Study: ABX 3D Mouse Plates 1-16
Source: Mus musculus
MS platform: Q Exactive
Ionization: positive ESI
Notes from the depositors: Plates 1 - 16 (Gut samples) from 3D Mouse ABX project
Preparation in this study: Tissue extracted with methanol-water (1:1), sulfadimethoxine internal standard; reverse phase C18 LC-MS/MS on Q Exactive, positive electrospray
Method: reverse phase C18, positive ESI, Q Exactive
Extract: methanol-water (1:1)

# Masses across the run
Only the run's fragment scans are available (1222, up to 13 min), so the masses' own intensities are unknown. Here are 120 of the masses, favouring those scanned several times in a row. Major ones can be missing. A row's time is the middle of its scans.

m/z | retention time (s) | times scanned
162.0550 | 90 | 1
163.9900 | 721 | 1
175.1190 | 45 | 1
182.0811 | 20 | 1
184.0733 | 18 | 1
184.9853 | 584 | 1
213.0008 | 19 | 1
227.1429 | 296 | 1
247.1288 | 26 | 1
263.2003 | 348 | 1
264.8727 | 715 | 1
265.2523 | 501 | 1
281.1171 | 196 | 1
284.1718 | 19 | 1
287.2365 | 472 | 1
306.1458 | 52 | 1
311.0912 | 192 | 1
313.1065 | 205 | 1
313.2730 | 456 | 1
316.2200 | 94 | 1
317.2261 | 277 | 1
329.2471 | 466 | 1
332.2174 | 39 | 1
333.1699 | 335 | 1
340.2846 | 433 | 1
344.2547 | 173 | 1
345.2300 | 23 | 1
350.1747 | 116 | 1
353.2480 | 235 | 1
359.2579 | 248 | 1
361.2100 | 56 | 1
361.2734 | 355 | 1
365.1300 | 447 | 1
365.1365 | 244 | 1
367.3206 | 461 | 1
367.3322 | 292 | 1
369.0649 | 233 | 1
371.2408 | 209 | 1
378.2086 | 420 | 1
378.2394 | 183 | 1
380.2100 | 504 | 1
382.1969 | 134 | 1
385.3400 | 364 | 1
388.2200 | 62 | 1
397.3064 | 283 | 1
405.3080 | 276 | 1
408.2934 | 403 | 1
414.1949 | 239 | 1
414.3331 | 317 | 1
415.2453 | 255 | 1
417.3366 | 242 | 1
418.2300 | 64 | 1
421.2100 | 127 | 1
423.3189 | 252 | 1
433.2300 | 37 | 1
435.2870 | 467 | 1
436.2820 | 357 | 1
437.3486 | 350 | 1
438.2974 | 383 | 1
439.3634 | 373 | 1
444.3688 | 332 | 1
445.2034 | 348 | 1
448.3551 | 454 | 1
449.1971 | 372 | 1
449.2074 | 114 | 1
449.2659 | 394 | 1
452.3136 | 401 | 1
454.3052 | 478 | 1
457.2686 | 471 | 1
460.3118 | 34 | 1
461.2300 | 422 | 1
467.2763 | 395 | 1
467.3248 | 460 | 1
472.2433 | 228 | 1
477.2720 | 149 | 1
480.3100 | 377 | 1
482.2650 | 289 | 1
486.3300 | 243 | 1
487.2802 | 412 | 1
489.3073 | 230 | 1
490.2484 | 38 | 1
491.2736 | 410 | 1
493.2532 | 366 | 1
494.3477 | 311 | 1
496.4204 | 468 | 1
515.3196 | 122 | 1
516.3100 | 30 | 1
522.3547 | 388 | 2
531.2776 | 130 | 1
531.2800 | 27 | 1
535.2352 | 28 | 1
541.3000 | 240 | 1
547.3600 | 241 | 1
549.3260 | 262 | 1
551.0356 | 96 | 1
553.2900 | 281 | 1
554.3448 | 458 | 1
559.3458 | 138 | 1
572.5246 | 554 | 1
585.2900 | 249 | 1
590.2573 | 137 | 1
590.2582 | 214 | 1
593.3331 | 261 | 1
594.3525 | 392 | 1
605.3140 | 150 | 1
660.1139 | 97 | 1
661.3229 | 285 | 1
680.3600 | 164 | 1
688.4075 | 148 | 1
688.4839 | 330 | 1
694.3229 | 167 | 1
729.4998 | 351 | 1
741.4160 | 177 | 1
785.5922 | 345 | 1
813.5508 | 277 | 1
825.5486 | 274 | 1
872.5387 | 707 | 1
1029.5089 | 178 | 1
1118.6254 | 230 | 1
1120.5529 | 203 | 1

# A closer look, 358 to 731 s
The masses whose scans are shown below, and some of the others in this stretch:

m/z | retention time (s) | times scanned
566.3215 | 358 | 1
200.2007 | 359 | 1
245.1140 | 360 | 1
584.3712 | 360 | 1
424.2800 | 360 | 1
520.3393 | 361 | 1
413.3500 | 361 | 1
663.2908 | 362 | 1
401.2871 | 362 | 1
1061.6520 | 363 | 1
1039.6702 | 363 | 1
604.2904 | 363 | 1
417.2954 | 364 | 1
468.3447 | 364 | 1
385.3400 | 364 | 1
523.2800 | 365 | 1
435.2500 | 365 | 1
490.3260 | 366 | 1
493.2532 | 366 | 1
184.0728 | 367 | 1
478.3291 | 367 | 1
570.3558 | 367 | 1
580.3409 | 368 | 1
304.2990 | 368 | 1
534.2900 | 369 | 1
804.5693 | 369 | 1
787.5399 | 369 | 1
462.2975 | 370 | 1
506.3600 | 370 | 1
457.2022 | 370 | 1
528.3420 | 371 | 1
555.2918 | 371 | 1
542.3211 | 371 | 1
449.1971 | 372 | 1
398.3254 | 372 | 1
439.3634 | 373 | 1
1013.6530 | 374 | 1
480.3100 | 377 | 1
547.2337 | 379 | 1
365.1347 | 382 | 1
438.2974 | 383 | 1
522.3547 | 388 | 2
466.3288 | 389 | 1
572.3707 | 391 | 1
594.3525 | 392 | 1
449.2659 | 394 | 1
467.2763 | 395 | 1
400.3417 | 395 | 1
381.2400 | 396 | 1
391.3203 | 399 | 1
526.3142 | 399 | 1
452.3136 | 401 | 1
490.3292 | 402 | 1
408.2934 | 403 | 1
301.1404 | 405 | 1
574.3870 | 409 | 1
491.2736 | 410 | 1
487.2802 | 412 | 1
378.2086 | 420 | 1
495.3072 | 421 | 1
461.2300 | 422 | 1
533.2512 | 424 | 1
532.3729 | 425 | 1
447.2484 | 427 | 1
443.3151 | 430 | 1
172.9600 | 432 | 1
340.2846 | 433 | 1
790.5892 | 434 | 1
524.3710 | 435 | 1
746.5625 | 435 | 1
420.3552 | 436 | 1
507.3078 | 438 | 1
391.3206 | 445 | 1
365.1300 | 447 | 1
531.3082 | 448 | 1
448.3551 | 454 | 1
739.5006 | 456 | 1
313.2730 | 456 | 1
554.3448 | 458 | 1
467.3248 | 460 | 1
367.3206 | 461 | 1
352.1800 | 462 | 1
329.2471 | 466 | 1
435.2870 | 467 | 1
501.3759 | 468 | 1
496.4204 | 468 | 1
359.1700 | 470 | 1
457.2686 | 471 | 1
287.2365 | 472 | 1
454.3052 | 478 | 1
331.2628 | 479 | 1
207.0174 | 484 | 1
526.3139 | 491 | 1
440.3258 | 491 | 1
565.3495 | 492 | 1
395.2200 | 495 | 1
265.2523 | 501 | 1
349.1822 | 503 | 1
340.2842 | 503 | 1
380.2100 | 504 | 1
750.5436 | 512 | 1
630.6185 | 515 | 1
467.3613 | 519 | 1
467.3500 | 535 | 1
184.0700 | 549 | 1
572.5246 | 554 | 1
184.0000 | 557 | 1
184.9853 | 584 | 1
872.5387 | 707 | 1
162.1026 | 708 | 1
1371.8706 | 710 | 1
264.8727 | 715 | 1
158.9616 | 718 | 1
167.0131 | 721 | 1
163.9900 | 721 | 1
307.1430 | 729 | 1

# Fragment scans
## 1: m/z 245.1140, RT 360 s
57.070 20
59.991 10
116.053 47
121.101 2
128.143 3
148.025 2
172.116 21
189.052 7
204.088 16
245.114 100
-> Ion formula probably C11H21N2S2+.
Peak assignments: 245.114 precursor; 204.088 C9H18NS2+; 189.052 C7H13N2S2+; 172.116 C9H18NS+; 148.025 C5H10NS2+; 128.143 C8H18N+; 121.101 C9H13+; 116.053 C5H10NS+; 59.991 CH2NS+; 57.070 C4H9+

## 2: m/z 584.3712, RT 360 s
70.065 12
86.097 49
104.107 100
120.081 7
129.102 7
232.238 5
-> Ion formula probably C31H55NO7P+. A better scan would help confirm this.
Peak assignments: 120.081 C8H10N+; 104.107 C5H14NO+; 86.097 C5H12N+; 70.065 C4H8N+

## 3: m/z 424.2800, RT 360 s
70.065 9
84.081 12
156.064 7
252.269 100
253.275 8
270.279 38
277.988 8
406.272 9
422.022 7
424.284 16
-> Likely formula C20H42NO6P ([M+H]+, ion C20H43NO6P+).
Peak assignments: 424.284 precursor; 406.272 C20H41NO5P+; 270.279 C17H36NO+; 252.269 C17H34N+; 84.081 C5H10N+; 70.065 C4H8N+

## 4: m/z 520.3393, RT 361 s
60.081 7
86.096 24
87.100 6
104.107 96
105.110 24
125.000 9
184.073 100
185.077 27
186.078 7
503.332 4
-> Fragments are those of a lysophosphatidylcholine. Mass fits LPC 18:2, C26H50NO7P, as [M+H]+.
Peak assignments: 184.073 C5H15NO4P+; 125.000 C2H6O4P+; 104.107 C5H14NO+; 86.096 C5H12N+; 60.081 C3H10N+

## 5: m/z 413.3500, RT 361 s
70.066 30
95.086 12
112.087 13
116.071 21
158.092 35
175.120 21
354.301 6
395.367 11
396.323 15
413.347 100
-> [M+H]+ of C22H44N4O3. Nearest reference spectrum C16:0 N-Acyl Arginine, CCCCCCCCCCCCCCCC(=O)NC(CCCN=C(N)N)C(=O)O; the fit is partial, so an isomer is as likely. Branching and double-bond position are not determined by this spectrum.
Peak assignments: 413.347 precursor; 396.323 C22H42N3O3+; 354.301 C21H40NO3+; 175.120 C6H15N4O2+; 158.092 C6H12N3O2+; 116.071 C5H10NO2+; 112.087 C5H10N3+; 95.086 C7H11+; 70.066 C4H8N+

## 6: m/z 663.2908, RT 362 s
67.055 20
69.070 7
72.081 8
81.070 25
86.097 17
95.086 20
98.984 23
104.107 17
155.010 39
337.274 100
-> Fragments with one fitting formula: 104.107 C5H14NO+, 95.086 C7H11+, 86.097 C5H12N+, 81.070 C6H9+, 72.081 C4H10N+, 69.070 C5H9+, 67.055 C5H7+. No confident formula. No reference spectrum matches.

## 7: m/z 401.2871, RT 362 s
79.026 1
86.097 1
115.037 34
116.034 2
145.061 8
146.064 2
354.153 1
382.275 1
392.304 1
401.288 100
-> Ion formula probably C20H42NaO6+. A better scan would help confirm this.
Peak assignments: 401.288 precursor; 115.037 C3H8NaO3+

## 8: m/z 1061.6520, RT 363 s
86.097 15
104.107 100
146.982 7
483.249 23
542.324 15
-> Elutes with scan 4, and together they fit one molecule, C26H50NO7P, as [M+H]+ there and [2M+Na]+ here. The ion is then C52H100N2NaO14P2+.
Peak assignments: 146.982 C2H5NaO4P+; 104.107 C5H14NO+; 86.097 C5H12N+

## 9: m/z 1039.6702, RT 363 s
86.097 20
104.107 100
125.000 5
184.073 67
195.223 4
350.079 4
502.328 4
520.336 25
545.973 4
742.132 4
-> Appears at about the same time as scan 4, and the two masses fit one molecule, C26H50NO7P, as [M+H]+ there and [2M+H]+ here. The ion is then C52H101N2O14P2+.
Peak assignments: 350.079 C16H17NO6P+; 184.073 C5H15NO4P+; 125.000 C2H6O4P+; 104.107 C5H14NO+; 86.097 C5H12N+

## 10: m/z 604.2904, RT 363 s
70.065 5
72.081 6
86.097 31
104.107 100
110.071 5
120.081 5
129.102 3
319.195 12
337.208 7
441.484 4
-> Fragments with one fitting formula: 120.081 C8H10N+, 104.107 C5H14NO+, 86.097 C5H12N+, 72.081 C4H10N+, 70.065 C4H8N+. No confident formula. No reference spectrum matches.

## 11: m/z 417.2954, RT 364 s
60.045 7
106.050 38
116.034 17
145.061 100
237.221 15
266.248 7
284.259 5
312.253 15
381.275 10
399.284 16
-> Likely formula C21H40N2O6 ([M+H]+, ion C21H41N2O6+).
Peak assignments: 399.284 C21H39N2O5+; 381.275 C21H37N2O4+; 312.253 C18H34NO3+; 284.259 C17H34NO2+; 266.248 C17H32NO+; 237.221 C16H29O+; 145.061 C5H9N2O3+; 116.034 C4H6NO3+; 106.050 C3H8NO3+; 60.045 C2H6NO+
Possible structures for C21H40N2O6 [M+H]+ (probability): CCCCCCCCCCCCCC(O)CC(=O)NCC(=O)NC(CO)C(=O)O (in silico), p=15%; CC(C)CCCCCCCCCCC(O)CC(=O)NCC(=O)NC(CO)C(=O)O (in silico), p=6%; something else, p=79%

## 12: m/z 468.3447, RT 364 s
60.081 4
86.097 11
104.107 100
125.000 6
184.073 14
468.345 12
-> Likely the lipid LPC O-15:0 (C23H50NO6P, [M+H]+).
Peak assignments: 468.345 precursor; 184.073 C5H15NO4P+; 125.000 C2H6O4P+; 104.107 C5H14NO+; 86.097 C5H12N+

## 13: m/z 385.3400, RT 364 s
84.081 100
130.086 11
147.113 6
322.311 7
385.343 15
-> Likely formula C22H44N2O3 ([M+H]+, ion C22H45N2O3+).
Peak assignments: 385.343 precursor; 322.311 C21H40NO+; 147.113 C6H15N2O2+; 130.086 C6H12NO2+; 84.081 C5H10N+
Possible structures for C22H44N2O3 [M+H]+ (probability): 2-amino-6-(hexadecanoylamino)hexanoic acid, CCCCCCCCCCCCCCCC(=O)NCCCCC(N)C(=O)O, p=18%; Lys-C16:0, CCCCCCCCCCCCCCCC(=O)NC(CCCCN)C(=O)O, p=12%; something else, p=70%

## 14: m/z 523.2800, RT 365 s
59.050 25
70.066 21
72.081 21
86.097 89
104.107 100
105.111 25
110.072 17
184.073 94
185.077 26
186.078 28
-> Fragments with one fitting formula: 104.107 C5H14NO+, 86.097 C5H12N+, 72.081 C4H10N+, 70.066 C4H8N+, 59.050 C3H7O+. No confident formula. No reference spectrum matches.

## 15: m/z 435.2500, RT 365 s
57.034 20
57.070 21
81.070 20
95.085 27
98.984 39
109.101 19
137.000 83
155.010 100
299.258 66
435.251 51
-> Tentatively the lipid LPG 15:0 (C21H43O9P, [M+H-2H2O]+).
Peak assignments: 435.251 precursor; 299.258 C18H35O3+; 155.010 C3H8O5P+; 137.000 C3H6O4P+; 109.101 C8H13+; 98.984 H4O4P+; 95.085 C7H11+; 81.070 C6H9+; 57.070 C4H9+; 57.034 C3H5O+

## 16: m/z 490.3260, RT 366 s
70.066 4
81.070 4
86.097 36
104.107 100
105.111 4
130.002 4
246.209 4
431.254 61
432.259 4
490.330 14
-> Appears at about the same time as scan 12, and together they fit one molecule, C23H50NO6P, as [M+H]+ there and [M+Na]+ here. Likely the lipid LPC O-15:0 (C23H50NO6P, [M+Na]+).
Peak assignments: 490.330 precursor; 431.254 C20H41NaO6P+; 104.107 C5H14NO+; 86.097 C5H12N+; 81.070 C6H9+

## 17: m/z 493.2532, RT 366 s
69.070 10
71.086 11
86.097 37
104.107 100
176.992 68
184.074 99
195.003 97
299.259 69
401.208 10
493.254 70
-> Fragments with one fitting formula: 104.107 C5H14NO+, 86.097 C5H12N+, 71.086 C5H11+, 69.070 C5H9+. No confident formula. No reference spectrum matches.

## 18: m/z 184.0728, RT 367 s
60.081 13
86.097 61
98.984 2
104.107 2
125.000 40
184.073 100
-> Composition C5H15NO4P+; not identified further.
Peak assignments: 184.073 precursor; 125.000 C2H6O4P+; 86.097 C5H12N+; 60.081 C3H10N+

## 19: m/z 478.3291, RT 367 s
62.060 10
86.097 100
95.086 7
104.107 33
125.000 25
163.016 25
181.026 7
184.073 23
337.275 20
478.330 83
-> Likely the lipid LPC 16:0 (C24H50NO7P, [M+H-H2O]+).
Peak assignments: 478.330 precursor; 337.275 C21H37O3+; 184.073 C5H15NO4P+; 181.026 C5H10O5P+; 163.016 C5H8O4P+; 125.000 C2H6O4P+; 104.107 C5H14NO+; 95.086 C7H11+; 86.097 C5H12N+; 62.060 C2H8NO+

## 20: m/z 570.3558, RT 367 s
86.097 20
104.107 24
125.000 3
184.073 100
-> Level 3: LPC 22:5 | C30H52NO7P | [M+H]+.
Peak assignments: 184.073 C5H15NO4P+; 104.107 C5H14NO+; 86.097 C5H12N+

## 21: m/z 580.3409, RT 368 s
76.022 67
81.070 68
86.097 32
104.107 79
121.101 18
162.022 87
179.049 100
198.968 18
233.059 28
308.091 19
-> Tentatively CC(C)=CCCC(C)=CCCC(C)=CCCC(C)=CCSCC(NC(=O)CCC(N)C(=O)O)C(=O)NCC(=O)O or a related isomer (C30H49N3O6S, [M+H]+).
Peak assignments: 162.022 C5H8NO3S+; 121.101 C9H13+; 104.107 C5H14NO+; 86.097 C5H12N+; 81.070 C6H9+; 76.022 C2H6NS+

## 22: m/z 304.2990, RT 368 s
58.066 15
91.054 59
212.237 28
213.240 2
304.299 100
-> Benzododecinium, CCCCCCCCCCCC[N+](C)(C)Cc1ccccc1 or a close isomer (C21H38N, [M]+).
Peak assignments: 304.299 precursor; 212.237 C14H30N+; 91.054 C7H7+; 58.066 C3H8N+

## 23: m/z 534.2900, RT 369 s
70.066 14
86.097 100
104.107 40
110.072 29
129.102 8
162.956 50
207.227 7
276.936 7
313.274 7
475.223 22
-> Fragments with one fitting formula: 129.102 C6H13N2O+, 104.107 C5H14NO+, 86.097 C5H12N+, 70.066 C4H8N+. No confident formula. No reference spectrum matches.

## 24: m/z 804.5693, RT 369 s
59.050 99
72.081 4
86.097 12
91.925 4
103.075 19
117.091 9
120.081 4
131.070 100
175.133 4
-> Ion formula probably C39H82NO15+.
Peak assignments: 175.133 C9H19O3+; 131.070 C6H11O3+; 117.091 C6H13O2+; 103.075 C5H11O2+; 59.050 C3H7O+
Possible structures for C39H78O15 [M+NH4]+ (probability): CC(O)COC(C)COC(C)COC(C)COC(C)COC(C)COC(C)COC(C)COC(C)COC(C)COC(C)COC(C)COC(C)C(=O)O (in silico), p=11%; CC(O)COC(C)COC(C)COC(C)COC(C)COC(C)COC(C)COC(C)COC(C)COC(C)COC(C)COC(C)COCCC(=O)O, p=6%; something else, p=83%

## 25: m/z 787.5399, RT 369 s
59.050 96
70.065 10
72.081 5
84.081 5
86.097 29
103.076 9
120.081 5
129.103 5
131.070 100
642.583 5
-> Fragments with one fitting formula: 131.070 C6H11O3+, 129.103 C6H13N2O+, 103.076 C5H11O2+, 86.097 C5H12N+, 84.081 C5H10N+, 72.081 C4H10N+, 70.065 C4H8N+, 59.050 C3H7O+. No confident formula. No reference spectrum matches.

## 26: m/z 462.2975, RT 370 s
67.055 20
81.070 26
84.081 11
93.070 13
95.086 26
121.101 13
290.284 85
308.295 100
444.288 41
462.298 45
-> Likely the lipid LPE O-18:3 (C23H44NO6P, [M+H]+).
Peak assignments: 462.298 precursor; 444.288 C23H43NO5P+; 308.295 C20H38NO+; 290.284 C20H36N+; 121.101 C9H13+; 95.086 C7H11+; 93.070 C7H9+; 84.081 C5H10N+; 81.070 C6H9+; 67.055 C5H7+

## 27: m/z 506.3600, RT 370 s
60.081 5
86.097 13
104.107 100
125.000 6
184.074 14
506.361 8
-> Likely the lipid LPC O-18:2 (C26H52NO6P, [M+H]+).
Peak assignments: 506.361 precursor; 184.074 C5H15NO4P+; 125.000 C2H6O4P+; 104.107 C5H14NO+; 86.097 C5H12N+; 60.081 C3H10N+

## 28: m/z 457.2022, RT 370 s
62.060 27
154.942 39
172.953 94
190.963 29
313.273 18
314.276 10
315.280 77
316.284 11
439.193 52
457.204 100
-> Neutral losses: H2O to 439.193. Fragments with one fitting formula: 62.060 C2H8NO+. No confident formula. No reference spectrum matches.

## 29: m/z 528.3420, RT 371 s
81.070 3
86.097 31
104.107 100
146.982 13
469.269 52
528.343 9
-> Elutes with scan 27, and together they fit one molecule, C26H52NO6P, as [M+H]+ there and [M+Na]+ here. Likely the lipid LPC O-18:2 (C26H52NO6P, [M+Na]+).
Peak assignments: 528.343 precursor; 469.269 C23H43NaO6P+; 146.982 C2H5NaO4P+; 104.107 C5H14NO+; 86.097 C5H12N+

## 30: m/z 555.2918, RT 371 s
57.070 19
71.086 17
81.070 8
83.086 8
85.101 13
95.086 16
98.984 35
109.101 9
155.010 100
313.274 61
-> Likely the lipid LPI 16:0 (C25H49O12P, [M+H-H2O]+).
Peak assignments: 313.274 C19H37O3+; 155.010 C3H8O5P+; 109.101 C8H13+; 98.984 H4O4P+; 95.086 C7H11+; 85.101 C6H13+; 83.086 C6H11+; 81.070 C6H9+; 71.086 C5H11+; 57.070 C4H9+

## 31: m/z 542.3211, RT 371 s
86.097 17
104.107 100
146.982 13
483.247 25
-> Likely formula C26H50NO7P ([M+Na]+, ion C26H50NNaO7P+).
Peak assignments: 483.247 C23H41NaO7P+; 146.982 C2H5NaO4P+; 104.107 C5H14NO+; 86.097 C5H12N+

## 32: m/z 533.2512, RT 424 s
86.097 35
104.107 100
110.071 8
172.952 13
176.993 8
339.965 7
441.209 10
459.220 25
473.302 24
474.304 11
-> Fragments with one fitting formula: 110.071 C5H8N3+, 104.107 C5H14NO+, 86.097 C5H12N+. No confident formula. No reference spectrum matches.

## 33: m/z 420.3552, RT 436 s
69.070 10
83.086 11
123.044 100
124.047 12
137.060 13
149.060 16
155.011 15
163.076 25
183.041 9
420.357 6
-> Composition C27H47O3+; not identified further. The selected precursor is its M+1 isotope peak.

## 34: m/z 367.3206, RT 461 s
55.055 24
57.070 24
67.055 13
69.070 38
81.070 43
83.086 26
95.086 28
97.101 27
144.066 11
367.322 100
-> Composition C23H43O3+; not identified further.
Peak assignments: 367.322 precursor; 97.101 C7H13+; 95.086 C7H11+; 83.086 C6H11+; 81.070 C6H9+; 69.070 C5H9+; 67.055 C5H7+; 57.070 C4H9+; 55.055 C4H7+

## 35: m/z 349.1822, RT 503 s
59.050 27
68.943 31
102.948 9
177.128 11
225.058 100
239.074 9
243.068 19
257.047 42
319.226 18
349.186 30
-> Fragments with one fitting formula: 59.050 C3H7O+. No confident formula. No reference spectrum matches.

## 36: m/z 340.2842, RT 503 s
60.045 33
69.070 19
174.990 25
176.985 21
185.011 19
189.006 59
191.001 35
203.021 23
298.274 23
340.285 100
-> Ion formula probably C20H38NO3+.

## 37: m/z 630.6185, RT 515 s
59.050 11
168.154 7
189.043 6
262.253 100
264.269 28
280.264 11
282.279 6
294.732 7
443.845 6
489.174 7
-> Tentatively the lipid Cer 42:2;O2 (C42H81NO3, [M+H-H2O]+).
Peak assignments: 282.279 C18H36NO+; 280.264 C18H34NO+; 264.269 C18H34N+; 262.253 C18H32N+; 59.050 C3H7O+

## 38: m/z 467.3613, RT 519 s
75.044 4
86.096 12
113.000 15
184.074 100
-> Tentatively the lipid LSM 18:0;O2 (C23H51N2O5P, [M+H]+).
Peak assignments: 184.074 C5H15NO4P+; 113.000 CH6O4P+; 86.096 C5H12N+; 75.044 C3H7O2+

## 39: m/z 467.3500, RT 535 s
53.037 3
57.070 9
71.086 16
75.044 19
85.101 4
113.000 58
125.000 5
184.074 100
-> Candidate ion formulas, none certain: C24H52O6P+ 0.60. The first would be C24H51O6P as [M+H]+. If C24H52O6P+: fragments: 125.000 C2H6O4P+, 113.000 CH6O4P+, 85.101 C6H13+, 75.044 C3H7O2+, 71.086 C5H11+, 57.070 C4H9+. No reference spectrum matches.

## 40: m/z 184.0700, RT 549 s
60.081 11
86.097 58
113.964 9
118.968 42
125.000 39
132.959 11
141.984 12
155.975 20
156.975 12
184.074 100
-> Fragments with one fitting formula: 60.081 C3H10N+. No confident formula. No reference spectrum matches.

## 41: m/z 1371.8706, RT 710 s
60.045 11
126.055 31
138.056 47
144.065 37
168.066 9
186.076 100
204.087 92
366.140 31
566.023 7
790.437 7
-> Fragments with one fitting formula: 168.066 C8H10NO3+, 144.065 C6H10NO3+, 138.056 C7H8NO2+, 126.055 C6H8NO2+, 60.045 C2H6NO+. No confident formula. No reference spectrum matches.

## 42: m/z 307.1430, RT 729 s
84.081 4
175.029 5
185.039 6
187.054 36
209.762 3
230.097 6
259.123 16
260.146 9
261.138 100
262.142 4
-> Neutral losses: CH2O2 to 261.138. Candidate ion formulas, none certain: C19H19N2O2+ 0.76; C11H23N4O4S+ 0.13. The first would be C19H18N2O2 as [M+H]+. If C19H19N2O2+: assigned ions: 261.138 C18H17N2+, 259.123 C18H15N2+, 230.097 C17H12N+. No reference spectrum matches.

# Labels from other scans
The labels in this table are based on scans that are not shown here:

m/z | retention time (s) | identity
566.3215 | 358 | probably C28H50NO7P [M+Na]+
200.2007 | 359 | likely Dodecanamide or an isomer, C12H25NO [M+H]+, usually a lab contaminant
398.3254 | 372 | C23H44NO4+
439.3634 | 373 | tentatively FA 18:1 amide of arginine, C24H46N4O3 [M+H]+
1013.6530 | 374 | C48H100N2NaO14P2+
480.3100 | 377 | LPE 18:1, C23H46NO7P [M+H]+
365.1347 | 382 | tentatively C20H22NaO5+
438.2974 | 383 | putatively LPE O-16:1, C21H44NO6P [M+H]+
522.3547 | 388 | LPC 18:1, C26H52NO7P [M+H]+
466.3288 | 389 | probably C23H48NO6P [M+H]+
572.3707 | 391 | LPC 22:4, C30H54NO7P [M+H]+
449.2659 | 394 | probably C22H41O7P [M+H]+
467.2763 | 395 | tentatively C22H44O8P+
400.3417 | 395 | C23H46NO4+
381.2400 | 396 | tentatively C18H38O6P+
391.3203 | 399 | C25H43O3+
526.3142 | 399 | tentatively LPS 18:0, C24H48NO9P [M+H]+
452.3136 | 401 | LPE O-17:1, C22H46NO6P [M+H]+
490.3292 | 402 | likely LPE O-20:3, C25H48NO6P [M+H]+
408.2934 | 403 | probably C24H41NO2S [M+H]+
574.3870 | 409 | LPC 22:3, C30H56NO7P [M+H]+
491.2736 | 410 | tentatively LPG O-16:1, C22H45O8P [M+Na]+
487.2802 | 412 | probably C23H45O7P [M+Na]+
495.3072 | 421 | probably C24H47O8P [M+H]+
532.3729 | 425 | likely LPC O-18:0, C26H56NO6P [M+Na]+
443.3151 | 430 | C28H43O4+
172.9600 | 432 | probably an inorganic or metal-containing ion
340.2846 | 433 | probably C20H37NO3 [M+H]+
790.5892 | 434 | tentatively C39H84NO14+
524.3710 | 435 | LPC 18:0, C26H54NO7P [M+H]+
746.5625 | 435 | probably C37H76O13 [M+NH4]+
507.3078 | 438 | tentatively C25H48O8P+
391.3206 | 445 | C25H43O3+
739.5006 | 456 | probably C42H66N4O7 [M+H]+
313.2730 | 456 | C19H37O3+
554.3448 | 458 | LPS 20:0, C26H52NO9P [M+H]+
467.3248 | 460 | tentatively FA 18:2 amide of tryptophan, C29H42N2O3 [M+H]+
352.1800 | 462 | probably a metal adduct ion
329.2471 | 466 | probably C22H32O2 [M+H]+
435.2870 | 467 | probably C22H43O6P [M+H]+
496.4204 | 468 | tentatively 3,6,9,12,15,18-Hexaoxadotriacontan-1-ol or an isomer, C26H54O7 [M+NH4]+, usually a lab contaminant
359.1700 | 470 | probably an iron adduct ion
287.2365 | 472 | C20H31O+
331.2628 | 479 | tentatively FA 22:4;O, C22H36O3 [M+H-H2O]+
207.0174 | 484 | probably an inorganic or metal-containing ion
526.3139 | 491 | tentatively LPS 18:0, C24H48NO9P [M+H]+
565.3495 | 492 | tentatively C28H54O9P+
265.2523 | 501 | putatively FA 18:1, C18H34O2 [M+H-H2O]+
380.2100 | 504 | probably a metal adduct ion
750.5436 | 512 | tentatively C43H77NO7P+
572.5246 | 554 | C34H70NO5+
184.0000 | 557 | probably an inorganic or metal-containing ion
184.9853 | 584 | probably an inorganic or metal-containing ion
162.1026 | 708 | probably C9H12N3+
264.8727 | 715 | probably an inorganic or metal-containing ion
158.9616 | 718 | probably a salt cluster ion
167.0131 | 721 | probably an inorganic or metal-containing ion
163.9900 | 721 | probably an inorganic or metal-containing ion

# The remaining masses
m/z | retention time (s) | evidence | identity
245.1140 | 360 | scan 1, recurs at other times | tentatively C11H21N2S2+ (perhaps background, or a peak's tail)
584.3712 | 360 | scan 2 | tentatively C31H55NO7P+
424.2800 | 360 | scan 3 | probably C20H42NO6P [M+H]+
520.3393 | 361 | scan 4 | LPC 18:2, C26H50NO7P [M+H]+
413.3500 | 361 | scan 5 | tentatively C16:0 N-Acyl Arginine or an isomer, C22H44N4O3 [M+H]+
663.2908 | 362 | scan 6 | no label
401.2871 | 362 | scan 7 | tentatively C20H42NaO6+
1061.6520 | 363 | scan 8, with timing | probably [2M+Na]+ of the molecule that gives 520.3393 (LPC 18:2)
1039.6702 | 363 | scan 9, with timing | probably [2M+H]+ of the molecule that gives 520.3393 (LPC 18:2)
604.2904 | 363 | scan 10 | no label
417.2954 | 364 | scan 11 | probably C21H40N2O6 [M+H]+
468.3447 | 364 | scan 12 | likely LPC O-15:0, C23H50NO6P [M+H]+
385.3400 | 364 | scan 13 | probably C22H44N2O3 [M+H]+
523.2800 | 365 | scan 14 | no label
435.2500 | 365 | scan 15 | tentatively LPG 15:0, C21H43O9P [M+H-2H2O]+
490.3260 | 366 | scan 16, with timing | probably [M+Na]+ of the molecule that gives 468.3447 (likely LPC O-15:0)
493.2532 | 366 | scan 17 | no label
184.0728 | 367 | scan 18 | C5H15NO4P+
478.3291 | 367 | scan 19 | likely LPC 16:0, C24H50NO7P [M+H-H2O]+
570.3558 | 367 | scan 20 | LPC 22:5, C30H52NO7P [M+H]+
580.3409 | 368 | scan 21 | tentatively CC(C)=CCCC(C)=CCCC(C)=CCCC(C)=CCSCC(NC(=O)CCC(N)C(=O)O)C(=O)NCC(=O)O or an isomer, C30H49N3O6S [M+H]+
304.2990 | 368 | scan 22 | Benzododecinium or an isomer, C21H38N [M]+, usually a lab contaminant
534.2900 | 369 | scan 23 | no label
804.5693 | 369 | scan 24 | tentatively C39H82NO15+
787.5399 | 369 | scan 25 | no label
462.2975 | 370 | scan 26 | likely LPE O-18:3, C23H44NO6P [M+H]+
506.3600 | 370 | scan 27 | likely LPC O-18:2, C26H52NO6P [M+H]+
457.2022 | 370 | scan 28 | no label
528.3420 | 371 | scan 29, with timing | probably [M+Na]+ of the molecule that gives 506.3600 (likely LPC O-18:2)
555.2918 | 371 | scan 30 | likely LPI 16:0, C25H49O12P [M+H-H2O]+
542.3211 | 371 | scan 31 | probably C26H50NO7P [M+Na]+
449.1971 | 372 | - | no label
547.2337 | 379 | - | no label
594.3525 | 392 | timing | probably [M+Na]+ of the molecule that gives 572.3707 (LPC 22:4)
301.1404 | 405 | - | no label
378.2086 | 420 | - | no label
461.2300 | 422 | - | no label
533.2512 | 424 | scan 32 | no label
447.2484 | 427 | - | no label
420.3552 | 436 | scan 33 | perhaps an isotope peak of C27H47O3+
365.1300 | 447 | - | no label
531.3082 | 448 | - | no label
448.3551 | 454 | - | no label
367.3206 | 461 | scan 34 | C23H43O3+
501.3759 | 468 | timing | probably [M+Na]+ of the molecule that gives 496.4204 (tentatively 3,6,9,12,15,18-Hexaoxadotriacontan-1-ol or an isomer), usually a lab contaminant
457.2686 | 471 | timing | probably [M+Na]+ of the molecule that gives 435.2870 (C22H43O6P)
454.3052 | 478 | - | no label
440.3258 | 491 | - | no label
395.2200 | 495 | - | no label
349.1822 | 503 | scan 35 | no label
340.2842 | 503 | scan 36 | tentatively C20H38NO3+
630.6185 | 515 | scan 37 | tentatively Cer 42:2;O2, C42H81NO3 [M+H-H2O]+
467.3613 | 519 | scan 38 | tentatively LSM 18:0;O2, C23H51N2O5P [M+H]+
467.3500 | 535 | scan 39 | no label
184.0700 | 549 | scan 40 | no label
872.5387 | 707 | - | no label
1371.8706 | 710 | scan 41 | no label
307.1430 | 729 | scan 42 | no label

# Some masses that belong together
- At 361 s, 3 masses probably come from one molecule, LPC 18:2 (C26H50NO7P): 520.3393 [M+H]+, 1039.6702 [2M+H]+ and 1061.6520 [2M+Na]+.
- At 364 s, 2 masses probably come from one molecule, likely LPC O-15:0 (C23H50NO6P): 468.3447 [M+H]+ and 490.3260 [M+Na]+.
- At 370 s, 2 masses probably come from one molecule, likely LPC O-18:2 (C26H52NO6P): 506.3600 [M+H]+ and 528.3420 [M+Na]+.
- At 391 s, 2 masses probably come from one molecule, LPC 22:4 (C30H54NO7P): 572.3707 [M+H]+ and 594.3525 [M+Na]+.
- At 467 s, 2 masses probably come from one molecule, C22H43O6P: 435.2870 [M+H]+ and 457.2686 [M+Na]+.
- At 468 s, 2 masses probably come from one molecule, tentatively 3,6,9,12,15,18-Hexaoxadotriacontan-1-ol or an isomer (C26H54O7), usually a lab contaminant: 496.4204 [M+NH4]+ and 501.3759 [M+Na]+.